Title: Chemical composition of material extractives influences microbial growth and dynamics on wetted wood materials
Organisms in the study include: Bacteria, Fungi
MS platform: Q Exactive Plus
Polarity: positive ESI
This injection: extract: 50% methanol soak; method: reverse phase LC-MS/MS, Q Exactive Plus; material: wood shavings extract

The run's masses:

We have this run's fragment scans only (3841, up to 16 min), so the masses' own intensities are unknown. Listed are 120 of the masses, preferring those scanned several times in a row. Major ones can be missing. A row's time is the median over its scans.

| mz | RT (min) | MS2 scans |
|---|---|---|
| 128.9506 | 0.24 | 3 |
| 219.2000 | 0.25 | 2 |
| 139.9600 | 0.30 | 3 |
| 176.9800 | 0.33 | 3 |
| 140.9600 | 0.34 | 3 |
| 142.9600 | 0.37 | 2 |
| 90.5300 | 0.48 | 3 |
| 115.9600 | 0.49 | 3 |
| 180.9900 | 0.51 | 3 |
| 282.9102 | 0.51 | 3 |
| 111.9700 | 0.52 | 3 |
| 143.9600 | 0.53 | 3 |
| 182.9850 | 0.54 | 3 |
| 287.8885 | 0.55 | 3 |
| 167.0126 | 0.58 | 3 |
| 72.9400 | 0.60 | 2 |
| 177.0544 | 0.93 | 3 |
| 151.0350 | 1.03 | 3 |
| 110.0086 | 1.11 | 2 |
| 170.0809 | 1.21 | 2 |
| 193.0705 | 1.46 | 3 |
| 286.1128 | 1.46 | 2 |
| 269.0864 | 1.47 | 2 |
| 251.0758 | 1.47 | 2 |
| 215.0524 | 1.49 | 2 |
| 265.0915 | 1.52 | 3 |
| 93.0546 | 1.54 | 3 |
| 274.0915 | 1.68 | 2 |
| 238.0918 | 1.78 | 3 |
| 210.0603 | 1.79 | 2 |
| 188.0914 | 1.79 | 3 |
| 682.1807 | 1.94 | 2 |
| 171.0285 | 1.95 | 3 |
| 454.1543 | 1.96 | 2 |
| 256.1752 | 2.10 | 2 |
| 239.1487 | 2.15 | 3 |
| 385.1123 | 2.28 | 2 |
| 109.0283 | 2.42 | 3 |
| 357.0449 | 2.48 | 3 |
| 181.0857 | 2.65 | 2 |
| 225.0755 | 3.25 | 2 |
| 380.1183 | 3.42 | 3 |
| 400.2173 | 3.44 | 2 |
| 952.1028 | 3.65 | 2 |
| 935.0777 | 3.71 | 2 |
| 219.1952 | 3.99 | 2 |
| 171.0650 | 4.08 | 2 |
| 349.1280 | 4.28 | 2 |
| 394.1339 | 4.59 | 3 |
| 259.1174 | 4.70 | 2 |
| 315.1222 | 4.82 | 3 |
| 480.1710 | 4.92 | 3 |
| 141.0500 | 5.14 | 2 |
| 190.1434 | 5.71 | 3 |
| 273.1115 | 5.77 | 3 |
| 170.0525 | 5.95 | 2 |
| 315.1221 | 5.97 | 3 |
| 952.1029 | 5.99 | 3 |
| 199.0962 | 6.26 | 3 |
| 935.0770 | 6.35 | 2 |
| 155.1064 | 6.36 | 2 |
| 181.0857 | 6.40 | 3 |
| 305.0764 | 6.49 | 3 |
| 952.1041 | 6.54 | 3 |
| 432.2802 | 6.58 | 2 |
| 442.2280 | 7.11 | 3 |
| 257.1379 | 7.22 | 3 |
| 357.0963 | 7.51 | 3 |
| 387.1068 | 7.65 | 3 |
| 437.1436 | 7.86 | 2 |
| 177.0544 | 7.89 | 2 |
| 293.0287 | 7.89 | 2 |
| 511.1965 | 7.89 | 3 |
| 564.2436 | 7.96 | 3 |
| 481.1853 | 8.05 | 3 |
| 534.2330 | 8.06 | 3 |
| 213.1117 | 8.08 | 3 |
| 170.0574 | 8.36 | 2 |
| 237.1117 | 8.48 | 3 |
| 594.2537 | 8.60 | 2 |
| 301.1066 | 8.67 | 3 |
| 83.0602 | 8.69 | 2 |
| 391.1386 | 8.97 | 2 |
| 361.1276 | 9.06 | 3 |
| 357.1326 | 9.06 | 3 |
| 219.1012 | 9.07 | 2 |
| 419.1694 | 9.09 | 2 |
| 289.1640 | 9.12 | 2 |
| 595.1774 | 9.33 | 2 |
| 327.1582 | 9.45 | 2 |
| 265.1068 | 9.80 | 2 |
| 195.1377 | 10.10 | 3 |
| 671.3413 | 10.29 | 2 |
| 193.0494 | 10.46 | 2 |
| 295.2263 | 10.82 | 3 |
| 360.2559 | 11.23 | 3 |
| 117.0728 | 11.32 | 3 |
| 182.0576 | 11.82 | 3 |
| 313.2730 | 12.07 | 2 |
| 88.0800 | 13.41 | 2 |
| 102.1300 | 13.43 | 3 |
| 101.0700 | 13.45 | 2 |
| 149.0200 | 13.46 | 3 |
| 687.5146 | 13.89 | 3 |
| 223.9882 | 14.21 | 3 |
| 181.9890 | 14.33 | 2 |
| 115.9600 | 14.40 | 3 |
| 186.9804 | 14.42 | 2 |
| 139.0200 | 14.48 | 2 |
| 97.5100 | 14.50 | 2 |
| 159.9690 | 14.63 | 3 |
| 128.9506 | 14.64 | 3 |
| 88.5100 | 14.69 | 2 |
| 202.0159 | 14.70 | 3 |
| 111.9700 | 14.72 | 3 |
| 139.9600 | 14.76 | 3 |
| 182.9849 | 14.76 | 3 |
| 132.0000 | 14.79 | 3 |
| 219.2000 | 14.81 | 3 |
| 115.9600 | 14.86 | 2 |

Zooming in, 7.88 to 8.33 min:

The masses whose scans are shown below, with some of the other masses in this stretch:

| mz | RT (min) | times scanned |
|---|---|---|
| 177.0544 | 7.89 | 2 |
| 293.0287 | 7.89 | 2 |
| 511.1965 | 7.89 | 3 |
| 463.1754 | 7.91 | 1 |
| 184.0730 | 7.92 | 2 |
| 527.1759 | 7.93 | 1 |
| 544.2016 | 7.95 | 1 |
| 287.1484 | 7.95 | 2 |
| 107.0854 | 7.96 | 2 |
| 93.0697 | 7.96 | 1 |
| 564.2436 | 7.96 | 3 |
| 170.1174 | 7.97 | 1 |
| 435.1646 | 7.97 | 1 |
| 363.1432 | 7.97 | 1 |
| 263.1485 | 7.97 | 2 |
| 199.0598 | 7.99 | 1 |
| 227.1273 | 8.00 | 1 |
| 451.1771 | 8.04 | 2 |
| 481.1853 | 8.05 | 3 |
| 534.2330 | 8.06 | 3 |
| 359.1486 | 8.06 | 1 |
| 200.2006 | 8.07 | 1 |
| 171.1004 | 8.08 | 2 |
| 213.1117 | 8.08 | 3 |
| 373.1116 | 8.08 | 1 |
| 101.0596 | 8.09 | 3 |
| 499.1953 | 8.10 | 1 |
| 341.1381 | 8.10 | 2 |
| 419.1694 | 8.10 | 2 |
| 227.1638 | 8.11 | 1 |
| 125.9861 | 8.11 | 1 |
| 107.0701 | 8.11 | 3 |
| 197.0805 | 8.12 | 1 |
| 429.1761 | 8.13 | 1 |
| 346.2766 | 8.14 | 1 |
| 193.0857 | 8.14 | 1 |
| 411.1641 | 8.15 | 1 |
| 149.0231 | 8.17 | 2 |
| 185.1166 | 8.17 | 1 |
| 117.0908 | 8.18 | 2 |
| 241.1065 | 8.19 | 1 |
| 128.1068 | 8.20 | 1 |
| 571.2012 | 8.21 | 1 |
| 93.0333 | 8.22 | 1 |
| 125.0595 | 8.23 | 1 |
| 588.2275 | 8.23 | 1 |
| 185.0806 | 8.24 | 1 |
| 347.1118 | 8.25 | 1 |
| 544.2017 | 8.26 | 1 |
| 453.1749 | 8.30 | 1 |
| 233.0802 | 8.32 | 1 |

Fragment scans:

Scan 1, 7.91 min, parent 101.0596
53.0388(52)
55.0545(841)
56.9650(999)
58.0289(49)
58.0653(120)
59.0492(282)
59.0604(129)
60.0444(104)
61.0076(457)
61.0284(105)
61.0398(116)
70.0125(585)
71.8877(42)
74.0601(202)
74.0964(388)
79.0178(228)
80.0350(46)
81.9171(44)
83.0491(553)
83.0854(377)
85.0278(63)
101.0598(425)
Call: Ion formula C5H9O2+; adduct and structure open. May be an in-source fragment.

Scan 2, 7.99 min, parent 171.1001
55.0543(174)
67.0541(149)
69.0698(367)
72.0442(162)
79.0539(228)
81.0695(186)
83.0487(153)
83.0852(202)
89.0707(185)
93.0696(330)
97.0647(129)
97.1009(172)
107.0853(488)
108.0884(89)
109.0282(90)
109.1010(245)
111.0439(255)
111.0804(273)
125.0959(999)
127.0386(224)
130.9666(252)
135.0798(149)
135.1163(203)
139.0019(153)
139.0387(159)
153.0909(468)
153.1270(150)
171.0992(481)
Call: C9H15O3+; most likely C9H14O3 as [M+H]+. No structure assigned.
Structure candidates for C9H14O3 [M+H]+, most likely first:
4-hydroxybut-2-enyl 2-methylbut-2-enoate, CC=C(C)C(=O)OCC=CCO: 0.10
Myrotheciumone A, CC1C2CC(=O)OC2CC1(C)O: 0.05
not listed: 0.85
Assigned peaks:
m/z 153.0909 C9H13O2+ loss of H2O
m/z 135.0798 C9H11O+ loss of 2 H2O
m/z 127.0386 C6H7O3+ loss of C3H8
m/z 125.0959 C8H13O+ loss of CH2O2
m/z 111.0804 C7H11O+ loss of C2H4O2
m/z 111.0439 C6H7O2+ loss of C3H8O
m/z 109.1010 C8H13+ loss of CH2O3
m/z 109.0282 C6H5O2+
m/z 107.0853 C8H11+ loss of CH2O2 + H2O
m/z 97.1009 C7H13+ loss of C2H2O3
m/z 97.0647 C6H9O+ loss of C3H6O2
m/z 93.0696 C7H9+ loss of C2H6O3
m/z 83.0852 C6H11+ loss of C3H4O3
m/z 83.0487 C5H7O+ loss of C4H8O2
m/z 81.0695 C6H9+ loss of C3H6O3
m/z 79.0539 C6H7+ loss of C3H8O3
m/z 69.0698 C5H9+
m/z 67.0541 C5H7+
m/z 55.0543 C4H7+

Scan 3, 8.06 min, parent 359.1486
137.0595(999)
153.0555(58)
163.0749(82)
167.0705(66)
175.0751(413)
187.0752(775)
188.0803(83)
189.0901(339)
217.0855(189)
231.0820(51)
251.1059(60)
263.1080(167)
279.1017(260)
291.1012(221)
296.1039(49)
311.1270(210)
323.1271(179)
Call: Tentatively pinoresinol, COc1cc(C2OCC3C(c4ccc(O)c(OC)c4)OCC23)ccc1O or a related isomer (C20H22O6, [M+H]+).
Structure candidates for C20H22O6 [M+H]+, most likely first:
pinoresinol, COc1cc(C2OCC3C(c4ccc(O)c(OC)c4)OCC23)ccc1O: 0.29
COc1cc(C2c3cc(O)c(OC)cc3CC3C(O)OCC23)ccc1O: 0.08
COc1ccc(C2OCC3C(c4ccc(OC)c(O)c4)OCC23)cc1O: 0.04
COc1ccc(C2OCC3C(c4ccc(O)c(OC)c4)OCC23)cc1O: 0.04
not listed: 0.55
Assigned peaks:
m/z 323.1271 C20H19O4+ loss of 2 H2O
m/z 311.1270 C19H19O4+ loss of CH4O2
m/z 291.1012 C19H15O3+
m/z 279.1017 C18H15O3+
m/z 251.1059 C17H15O2+
m/z 217.0855 C13H13O3+
m/z 189.0901 C12H13O2+
m/z 187.0752 C12H11O2+
m/z 175.0751 C11H11O2+
m/z 167.0705 C9H11O3+
m/z 163.0749 C10H11O2+
m/z 137.0595 C8H9O2+

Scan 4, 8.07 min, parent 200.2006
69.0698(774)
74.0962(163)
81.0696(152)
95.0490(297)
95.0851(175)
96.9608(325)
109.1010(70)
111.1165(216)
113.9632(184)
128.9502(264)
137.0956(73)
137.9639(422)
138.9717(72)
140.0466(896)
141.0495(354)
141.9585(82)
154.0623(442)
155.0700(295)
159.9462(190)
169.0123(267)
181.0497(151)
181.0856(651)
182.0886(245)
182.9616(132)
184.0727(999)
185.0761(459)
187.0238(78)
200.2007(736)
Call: Small ions: 111.1165 C8H15+, 74.0962 C4H12N+, 69.0698 C5H9+.

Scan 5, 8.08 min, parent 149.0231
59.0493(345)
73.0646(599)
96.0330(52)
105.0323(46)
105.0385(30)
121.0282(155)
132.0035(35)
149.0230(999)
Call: Ion formula probably C8H5O3+. A better scan would help confirm this.

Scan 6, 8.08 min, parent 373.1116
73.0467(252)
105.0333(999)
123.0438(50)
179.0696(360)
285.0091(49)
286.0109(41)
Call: Tentatively O=C(OCC(O)COC1OC(C(=O)O)C(O)C(O)C1O)c1ccccc1 or a related isomer (C16H20O10, [M+H]+). Class: Organooxygen compounds.
Assigned peaks:
m/z 179.0696 C10H11O3+
m/z 123.0438 C7H7O2+
m/z 105.0333 C7H5O+

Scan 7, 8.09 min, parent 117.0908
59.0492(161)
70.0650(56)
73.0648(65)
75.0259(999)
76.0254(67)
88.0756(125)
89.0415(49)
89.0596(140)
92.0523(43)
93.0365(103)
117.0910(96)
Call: Ion formula C6H13O2+; adduct and structure open. A better scan would help confirm this. Some main peaks are unassigned, so the spectrum may be mixed.

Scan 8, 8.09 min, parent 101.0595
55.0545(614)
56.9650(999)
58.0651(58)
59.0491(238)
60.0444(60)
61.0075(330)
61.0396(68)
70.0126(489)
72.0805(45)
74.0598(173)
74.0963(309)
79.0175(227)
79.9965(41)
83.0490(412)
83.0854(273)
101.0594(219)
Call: Ion formula C5H9O2+; adduct and structure open. May be an in-source fragment. Some main peaks are unassigned, so the spectrum may be mixed.

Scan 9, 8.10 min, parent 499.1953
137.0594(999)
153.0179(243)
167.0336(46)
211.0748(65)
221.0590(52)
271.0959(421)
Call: Ion formula probably C27H31O9+. Another ion of the same compound would help confirm this.
Assigned peaks:
m/z 271.0959 C16H15O4+
m/z 221.0590 C15H9O2+
m/z 211.0748 C14H11O2+
m/z 167.0336 C8H7O4+
m/z 153.0179 C7H5O4+
m/z 137.0594 C8H9O2+

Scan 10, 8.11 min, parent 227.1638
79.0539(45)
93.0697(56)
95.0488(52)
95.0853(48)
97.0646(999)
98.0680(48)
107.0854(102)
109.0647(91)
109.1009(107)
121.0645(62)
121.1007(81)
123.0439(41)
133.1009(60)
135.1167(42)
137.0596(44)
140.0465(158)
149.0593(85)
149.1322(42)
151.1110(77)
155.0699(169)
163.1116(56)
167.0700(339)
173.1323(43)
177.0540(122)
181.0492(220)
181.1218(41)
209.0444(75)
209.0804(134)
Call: C13H23O3+; most likely C13H22O3 as [M+H]+. No structure assigned.
Assigned peaks:
m/z 181.1218 C11H17O2+ loss of C2H6O
m/z 173.1323 C13H17+ loss of 3 H2O
m/z 163.1116 C11H15O+
m/z 155.0699 C8H11O3+ loss of C5H12
m/z 151.1110 C10H15O+ loss of C3H8O2
m/z 149.1322 C11H17+ loss of C2H6O3
m/z 135.1167 C10H15+ loss of C3H8O3
m/z 133.1009 C10H13+
m/z 123.0439 C7H7O2+
m/z 121.1007 C9H13+
m/z 121.0645 C8H9O+
m/z 109.1009 C8H13+
m/z 109.0647 C7H9O+
m/z 107.0854 C8H11+
m/z 97.0646 C6H9O+
m/z 95.0853 C7H11+
m/z 95.0488 C6H7O+
m/z 93.0697 C7H9+
m/z 79.0539 C6H7+

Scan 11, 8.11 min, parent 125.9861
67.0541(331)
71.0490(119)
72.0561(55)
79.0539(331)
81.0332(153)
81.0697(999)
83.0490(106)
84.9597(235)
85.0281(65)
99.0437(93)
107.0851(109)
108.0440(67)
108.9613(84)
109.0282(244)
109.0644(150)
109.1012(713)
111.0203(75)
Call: Not annotated.

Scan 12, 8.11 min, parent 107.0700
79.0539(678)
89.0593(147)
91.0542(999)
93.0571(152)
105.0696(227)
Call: Ion formula C4H11O3+; adduct and structure open. Some main peaks are unassigned, so the spectrum may be mixed.

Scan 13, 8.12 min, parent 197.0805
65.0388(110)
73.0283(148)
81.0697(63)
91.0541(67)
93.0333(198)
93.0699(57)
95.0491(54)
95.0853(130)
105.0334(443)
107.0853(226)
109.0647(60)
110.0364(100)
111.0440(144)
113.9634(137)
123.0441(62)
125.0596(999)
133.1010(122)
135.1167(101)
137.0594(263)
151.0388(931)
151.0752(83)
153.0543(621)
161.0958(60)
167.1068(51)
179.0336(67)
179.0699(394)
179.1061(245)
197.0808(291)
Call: [M+H]+ of C10H12O4; best candidate, uncertain: beta-Hydroxypropiovanillone, COc1cc(C(=O)CCO)ccc1O.
Structure candidates for C10H12O4 [M+H]+, most likely first:
beta-Hydroxypropiovanillone, COc1cc(C(=O)CCO)ccc1O: 0.62
2,4'-dihydroxy-3'-methoxypropiophenone, COc1cc(C(=O)C(C)O)ccc1O: 0.03
not listed: 0.35
Assigned peaks:
m/z 197.0808 C10H13O4+ precursor
m/z 179.0699 C10H11O3+ loss of H2O
m/z 153.0543 C8H9O3+ loss of C2H4O
m/z 151.0752 C9H11O2+ loss of CH2O2
m/z 151.0388 C8H7O3+ loss of C2H6O
m/z 137.0594 C8H9O2+ loss of C2H4O2
m/z 125.0596 C7H9O2+ loss of C3H4O2
m/z 123.0441 C7H7O2+ loss of C3H6O2
m/z 111.0440 C6H7O2+ loss of C4H6O2
m/z 110.0364 C6H6O2+•
m/z 109.0647 C7H9O+ loss of C3H4O3
m/z 107.0853 C8H11+ loss of C2H2O4
m/z 105.0334 C7H5O+ loss of C3H8O3
m/z 95.0853 C7H11+
m/z 95.0491 C6H7O+
m/z 93.0699 C7H9+
m/z 93.0333 C6H5O+
m/z 91.0541 C7H7+
m/z 81.0697 C6H9+
m/z 73.0283 C3H5O2+
m/z 65.0388 C5H5+

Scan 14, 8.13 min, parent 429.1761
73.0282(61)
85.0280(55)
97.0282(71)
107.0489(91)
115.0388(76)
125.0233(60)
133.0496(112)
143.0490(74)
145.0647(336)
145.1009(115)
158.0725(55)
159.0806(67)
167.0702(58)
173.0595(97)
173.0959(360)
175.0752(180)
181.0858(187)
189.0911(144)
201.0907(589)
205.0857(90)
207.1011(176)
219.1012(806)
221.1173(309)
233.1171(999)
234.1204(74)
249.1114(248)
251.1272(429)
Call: Ion formula C20H29O10+; adduct and structure open.
Assigned peaks:
m/z 251.1272 C14H19O4+
m/z 249.1114 C14H17O4+
m/z 233.1171 C14H17O3+
m/z 221.1173 C13H17O3+
m/z 219.1012 C13H15O3+
m/z 207.1011 C12H15O3+
m/z 205.0857 C12H13O3+
m/z 201.0907 C13H13O2+
m/z 189.0911 C12H13O2+
m/z 181.0858 C10H13O3+
m/z 175.0752 C11H11O2+
m/z 173.0959 C12H13O+
m/z 173.0595 C11H9O2+
m/z 167.0702 C9H11O3+
m/z 159.0806 C11H11O+
m/z 145.1009 C11H13+
m/z 145.0647 C10H9O+
m/z 143.0490 C10H7O+
m/z 133.0496 C5H9O4+
m/z 125.0233 C6H5O3+
m/z 115.0388 C5H7O3+
m/z 107.0489 C7H7O+
m/z 97.0282 C5H5O2+
m/z 85.0280 C4H5O2+
m/z 73.0282 C3H5O2+

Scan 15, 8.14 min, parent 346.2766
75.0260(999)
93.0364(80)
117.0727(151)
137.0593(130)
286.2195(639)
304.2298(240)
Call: Precursor loses C3H6 to 304.2298. Candidate ion formulas, none certain: C19H40NO2S+, score 0.39.

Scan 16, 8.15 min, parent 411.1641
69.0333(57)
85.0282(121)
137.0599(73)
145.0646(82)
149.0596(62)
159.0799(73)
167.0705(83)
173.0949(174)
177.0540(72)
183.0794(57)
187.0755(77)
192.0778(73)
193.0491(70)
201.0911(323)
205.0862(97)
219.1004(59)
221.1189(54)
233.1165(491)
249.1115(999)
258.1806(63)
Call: Ion formula C20H27O9+; adduct and structure open.
Assigned peaks:
m/z 249.1115 C14H17O4+
m/z 233.1165 C14H17O3+
m/z 219.1004 C13H15O3+
m/z 205.0862 C12H13O3+
m/z 201.0911 C13H13O2+
m/z 193.0491 C10H9O4+
m/z 187.0755 C12H11O2+
m/z 183.0794 C13H11O+
m/z 177.0540 C10H9O3+
m/z 173.0949 C12H13O+
m/z 167.0705 C9H11O3+
m/z 159.0799 C11H11O+
m/z 149.0596 C9H9O2+
m/z 145.0646 C10H9O+
m/z 137.0599 C8H9O2+
m/z 85.0282 C4H5O2+
m/z 69.0333 C4H5O+

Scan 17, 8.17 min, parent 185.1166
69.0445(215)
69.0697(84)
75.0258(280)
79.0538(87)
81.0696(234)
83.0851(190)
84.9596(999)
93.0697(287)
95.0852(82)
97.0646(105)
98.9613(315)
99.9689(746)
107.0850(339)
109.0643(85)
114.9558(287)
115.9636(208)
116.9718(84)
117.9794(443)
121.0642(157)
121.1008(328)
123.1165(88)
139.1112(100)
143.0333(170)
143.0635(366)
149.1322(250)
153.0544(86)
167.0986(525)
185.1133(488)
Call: Ion formula C10H17O3+; adduct and structure open. A better scan would help confirm this. Some main peaks are unassigned, so the spectrum may be mixed.

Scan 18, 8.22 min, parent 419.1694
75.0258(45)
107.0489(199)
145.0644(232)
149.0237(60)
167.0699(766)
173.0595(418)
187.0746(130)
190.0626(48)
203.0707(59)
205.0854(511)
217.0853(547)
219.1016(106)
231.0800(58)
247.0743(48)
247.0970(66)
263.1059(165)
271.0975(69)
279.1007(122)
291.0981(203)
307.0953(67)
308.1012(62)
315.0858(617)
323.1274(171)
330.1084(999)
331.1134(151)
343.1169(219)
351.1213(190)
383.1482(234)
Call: [M+H]+ of C22H26O8; best candidate, uncertain: syringaresinol, COc1cc(C2OCC3C(c4cc(OC)c(O)c(OC)c4)OCC23)cc(OC)c1O.
Structure candidates for C22H26O8 [M+H]+, most likely first:
syringaresinol, COc1cc(C2OCC3C(c4cc(OC)c(O)c(OC)c4)OCC23)cc(OC)c1O: 0.65
not listed: 0.35
Assigned peaks:
m/z 383.1482 C22H23O6+ loss of 2 H2O
m/z 351.1213 C21H19O5+
m/z 343.1169 C19H19O6+ loss of C3H8O2
m/z 330.1084 C18H18O6+•
m/z 323.1274 C20H19O4+
m/z 315.0858 C17H15O6+
m/z 307.0953 C19H15O4+
m/z 271.0975 C16H15O4+
m/z 247.0970 C14H15O4+
m/z 219.1016 C13H15O3+
m/z 217.0853 C13H13O3+
m/z 205.0854 C12H13O3+
m/z 203.0707 C12H11O3+
m/z 187.0746 C12H11O2+
m/z 173.0595 C11H9O2+
m/z 167.0699 C9H11O3+
m/z 149.0237 C8H5O3+
m/z 145.0644 C10H9O+
m/z 107.0489 C7H7O+

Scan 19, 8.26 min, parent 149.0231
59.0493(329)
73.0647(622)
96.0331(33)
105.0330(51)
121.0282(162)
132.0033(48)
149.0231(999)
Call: Ion formula probably C8H5O3+. A better scan would help confirm this.

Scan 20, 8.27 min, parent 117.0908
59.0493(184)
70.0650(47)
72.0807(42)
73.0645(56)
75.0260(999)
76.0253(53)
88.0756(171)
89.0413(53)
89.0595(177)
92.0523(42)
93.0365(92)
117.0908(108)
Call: Ion formula C6H13O2+; adduct and structure open. A better scan would help confirm this. Some main peaks are unassigned, so the spectrum may be mixed.

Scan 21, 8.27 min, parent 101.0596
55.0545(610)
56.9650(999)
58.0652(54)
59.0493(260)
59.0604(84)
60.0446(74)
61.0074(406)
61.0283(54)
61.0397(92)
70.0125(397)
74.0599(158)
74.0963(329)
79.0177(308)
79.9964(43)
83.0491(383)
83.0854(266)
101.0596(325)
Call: Ion formula C5H9O2+; adduct and structure open. May be an in-source fragment.

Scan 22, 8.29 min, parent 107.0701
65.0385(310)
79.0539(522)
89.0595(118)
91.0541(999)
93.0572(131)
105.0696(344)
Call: Ion formula C4H11O3+; adduct and structure open. Some main peaks are unassigned, so the spectrum may be mixed.

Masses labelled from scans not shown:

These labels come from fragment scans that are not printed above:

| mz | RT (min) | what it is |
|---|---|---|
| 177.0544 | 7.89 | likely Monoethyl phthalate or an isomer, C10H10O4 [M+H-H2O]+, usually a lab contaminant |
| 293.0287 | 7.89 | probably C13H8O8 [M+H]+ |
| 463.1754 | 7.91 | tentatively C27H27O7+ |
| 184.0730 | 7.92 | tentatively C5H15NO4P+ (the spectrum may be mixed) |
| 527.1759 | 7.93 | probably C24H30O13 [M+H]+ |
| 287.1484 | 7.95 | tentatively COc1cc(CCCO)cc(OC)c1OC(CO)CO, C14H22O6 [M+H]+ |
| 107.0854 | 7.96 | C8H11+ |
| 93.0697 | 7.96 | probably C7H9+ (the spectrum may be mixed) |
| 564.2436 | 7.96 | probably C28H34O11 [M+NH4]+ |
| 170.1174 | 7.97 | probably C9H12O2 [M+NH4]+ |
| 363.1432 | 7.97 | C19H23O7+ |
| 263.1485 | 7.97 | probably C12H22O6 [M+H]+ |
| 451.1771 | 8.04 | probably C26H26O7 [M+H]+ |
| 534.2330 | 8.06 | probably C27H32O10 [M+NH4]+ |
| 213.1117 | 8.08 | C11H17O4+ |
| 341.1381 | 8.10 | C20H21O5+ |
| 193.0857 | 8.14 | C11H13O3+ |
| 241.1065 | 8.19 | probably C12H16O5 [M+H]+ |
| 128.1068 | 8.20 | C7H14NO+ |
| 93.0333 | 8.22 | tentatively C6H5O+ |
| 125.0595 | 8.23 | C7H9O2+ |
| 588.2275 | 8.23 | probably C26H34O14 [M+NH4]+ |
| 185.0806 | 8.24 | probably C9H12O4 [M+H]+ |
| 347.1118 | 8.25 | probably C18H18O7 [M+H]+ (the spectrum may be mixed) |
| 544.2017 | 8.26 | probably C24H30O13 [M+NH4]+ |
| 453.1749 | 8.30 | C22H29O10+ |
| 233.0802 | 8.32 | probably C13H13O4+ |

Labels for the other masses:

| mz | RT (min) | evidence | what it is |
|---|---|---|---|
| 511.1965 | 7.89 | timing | probably [M+H-2H2O]+ of the molecule that gives 564.2436 (C28H34O11) |
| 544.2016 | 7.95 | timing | probably [M+NH4]+ of the molecule that gives 527.1759 (C24H30O13) |
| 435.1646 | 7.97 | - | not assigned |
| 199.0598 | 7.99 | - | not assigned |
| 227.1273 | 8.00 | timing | probably [M+H-2H2O]+ of the molecule that gives 263.1485 (C12H22O6) |
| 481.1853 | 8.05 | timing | probably [M+H-2H2O]+ of the molecule that gives 534.2330 (C27H32O10) |
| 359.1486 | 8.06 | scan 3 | tentatively pinoresinol or an isomer, C20H22O6 [M+H]+ |
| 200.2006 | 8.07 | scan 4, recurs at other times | not assigned (perhaps background, or a peak's tail) |
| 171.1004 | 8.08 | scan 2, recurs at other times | probably C9H14O3 [M+H]+ (perhaps background, or a peak's tail) |
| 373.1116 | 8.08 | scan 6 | tentatively O=C(OCC(O)COC1OC(C(=O)O)C(O)C(O)C1O)c1ccccc1 or an isomer, C16H20O10 [M+H]+ |
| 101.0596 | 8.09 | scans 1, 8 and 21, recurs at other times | probably C5H9O2+ (perhaps background, or a peak's tail) |
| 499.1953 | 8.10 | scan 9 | tentatively C27H31O9+ |
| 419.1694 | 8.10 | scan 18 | tentatively syringaresinol, C22H26O8 [M+H]+ |
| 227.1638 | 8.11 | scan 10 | probably C13H22O3 [M+H]+ |
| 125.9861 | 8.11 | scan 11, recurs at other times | not assigned (perhaps background, or a peak's tail) |
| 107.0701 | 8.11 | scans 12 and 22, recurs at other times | probably C4H11O3+ (the spectrum may be mixed) (perhaps background, or a peak's tail) |
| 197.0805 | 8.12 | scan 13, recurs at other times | tentatively beta-Hydroxypropiovanillone, C10H12O4 [M+H]+ (perhaps background, or a peak's tail) |
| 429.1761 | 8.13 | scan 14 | C20H29O10+ |
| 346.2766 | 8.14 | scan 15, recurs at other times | not assigned (perhaps background, or a peak's tail) |
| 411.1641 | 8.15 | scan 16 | C20H27O9+ |
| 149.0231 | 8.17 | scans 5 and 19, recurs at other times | tentatively C8H5O3+ (perhaps background, or a peak's tail) |
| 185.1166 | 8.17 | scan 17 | probably C10H17O3+ (the spectrum may be mixed) |
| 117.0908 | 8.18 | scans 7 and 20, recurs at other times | probably C6H13O2+ (the spectrum may be mixed) (perhaps background, or a peak's tail) |
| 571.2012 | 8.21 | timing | probably [M+H]+ of the molecule that gives 588.2275 (C26H34O14) |

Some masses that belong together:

- At 7.93 min, 2 masses probably come from one molecule, C24H30O13: 527.1759 [M+H]+ and 544.2016 [M+NH4]+.
- At 7.96 min, 2 masses probably come from one molecule, C28H34O11: 564.2436 [M+NH4]+ and 511.1965 [M+H-2H2O]+.
- At 7.97 min, 2 masses probably come from one molecule, C12H22O6: 263.1485 [M+H]+ and 227.1273 [M+H-2H2O]+.
- At 8.06 min, 2 masses probably come from one molecule, C27H32O10: 534.2330 [M+NH4]+ and 481.1853 [M+H-2H2O]+.
- At 8.23 min, 2 masses probably come from one molecule, C26H34O14: 588.2275 [M+NH4]+ and 571.2012 [M+H]+.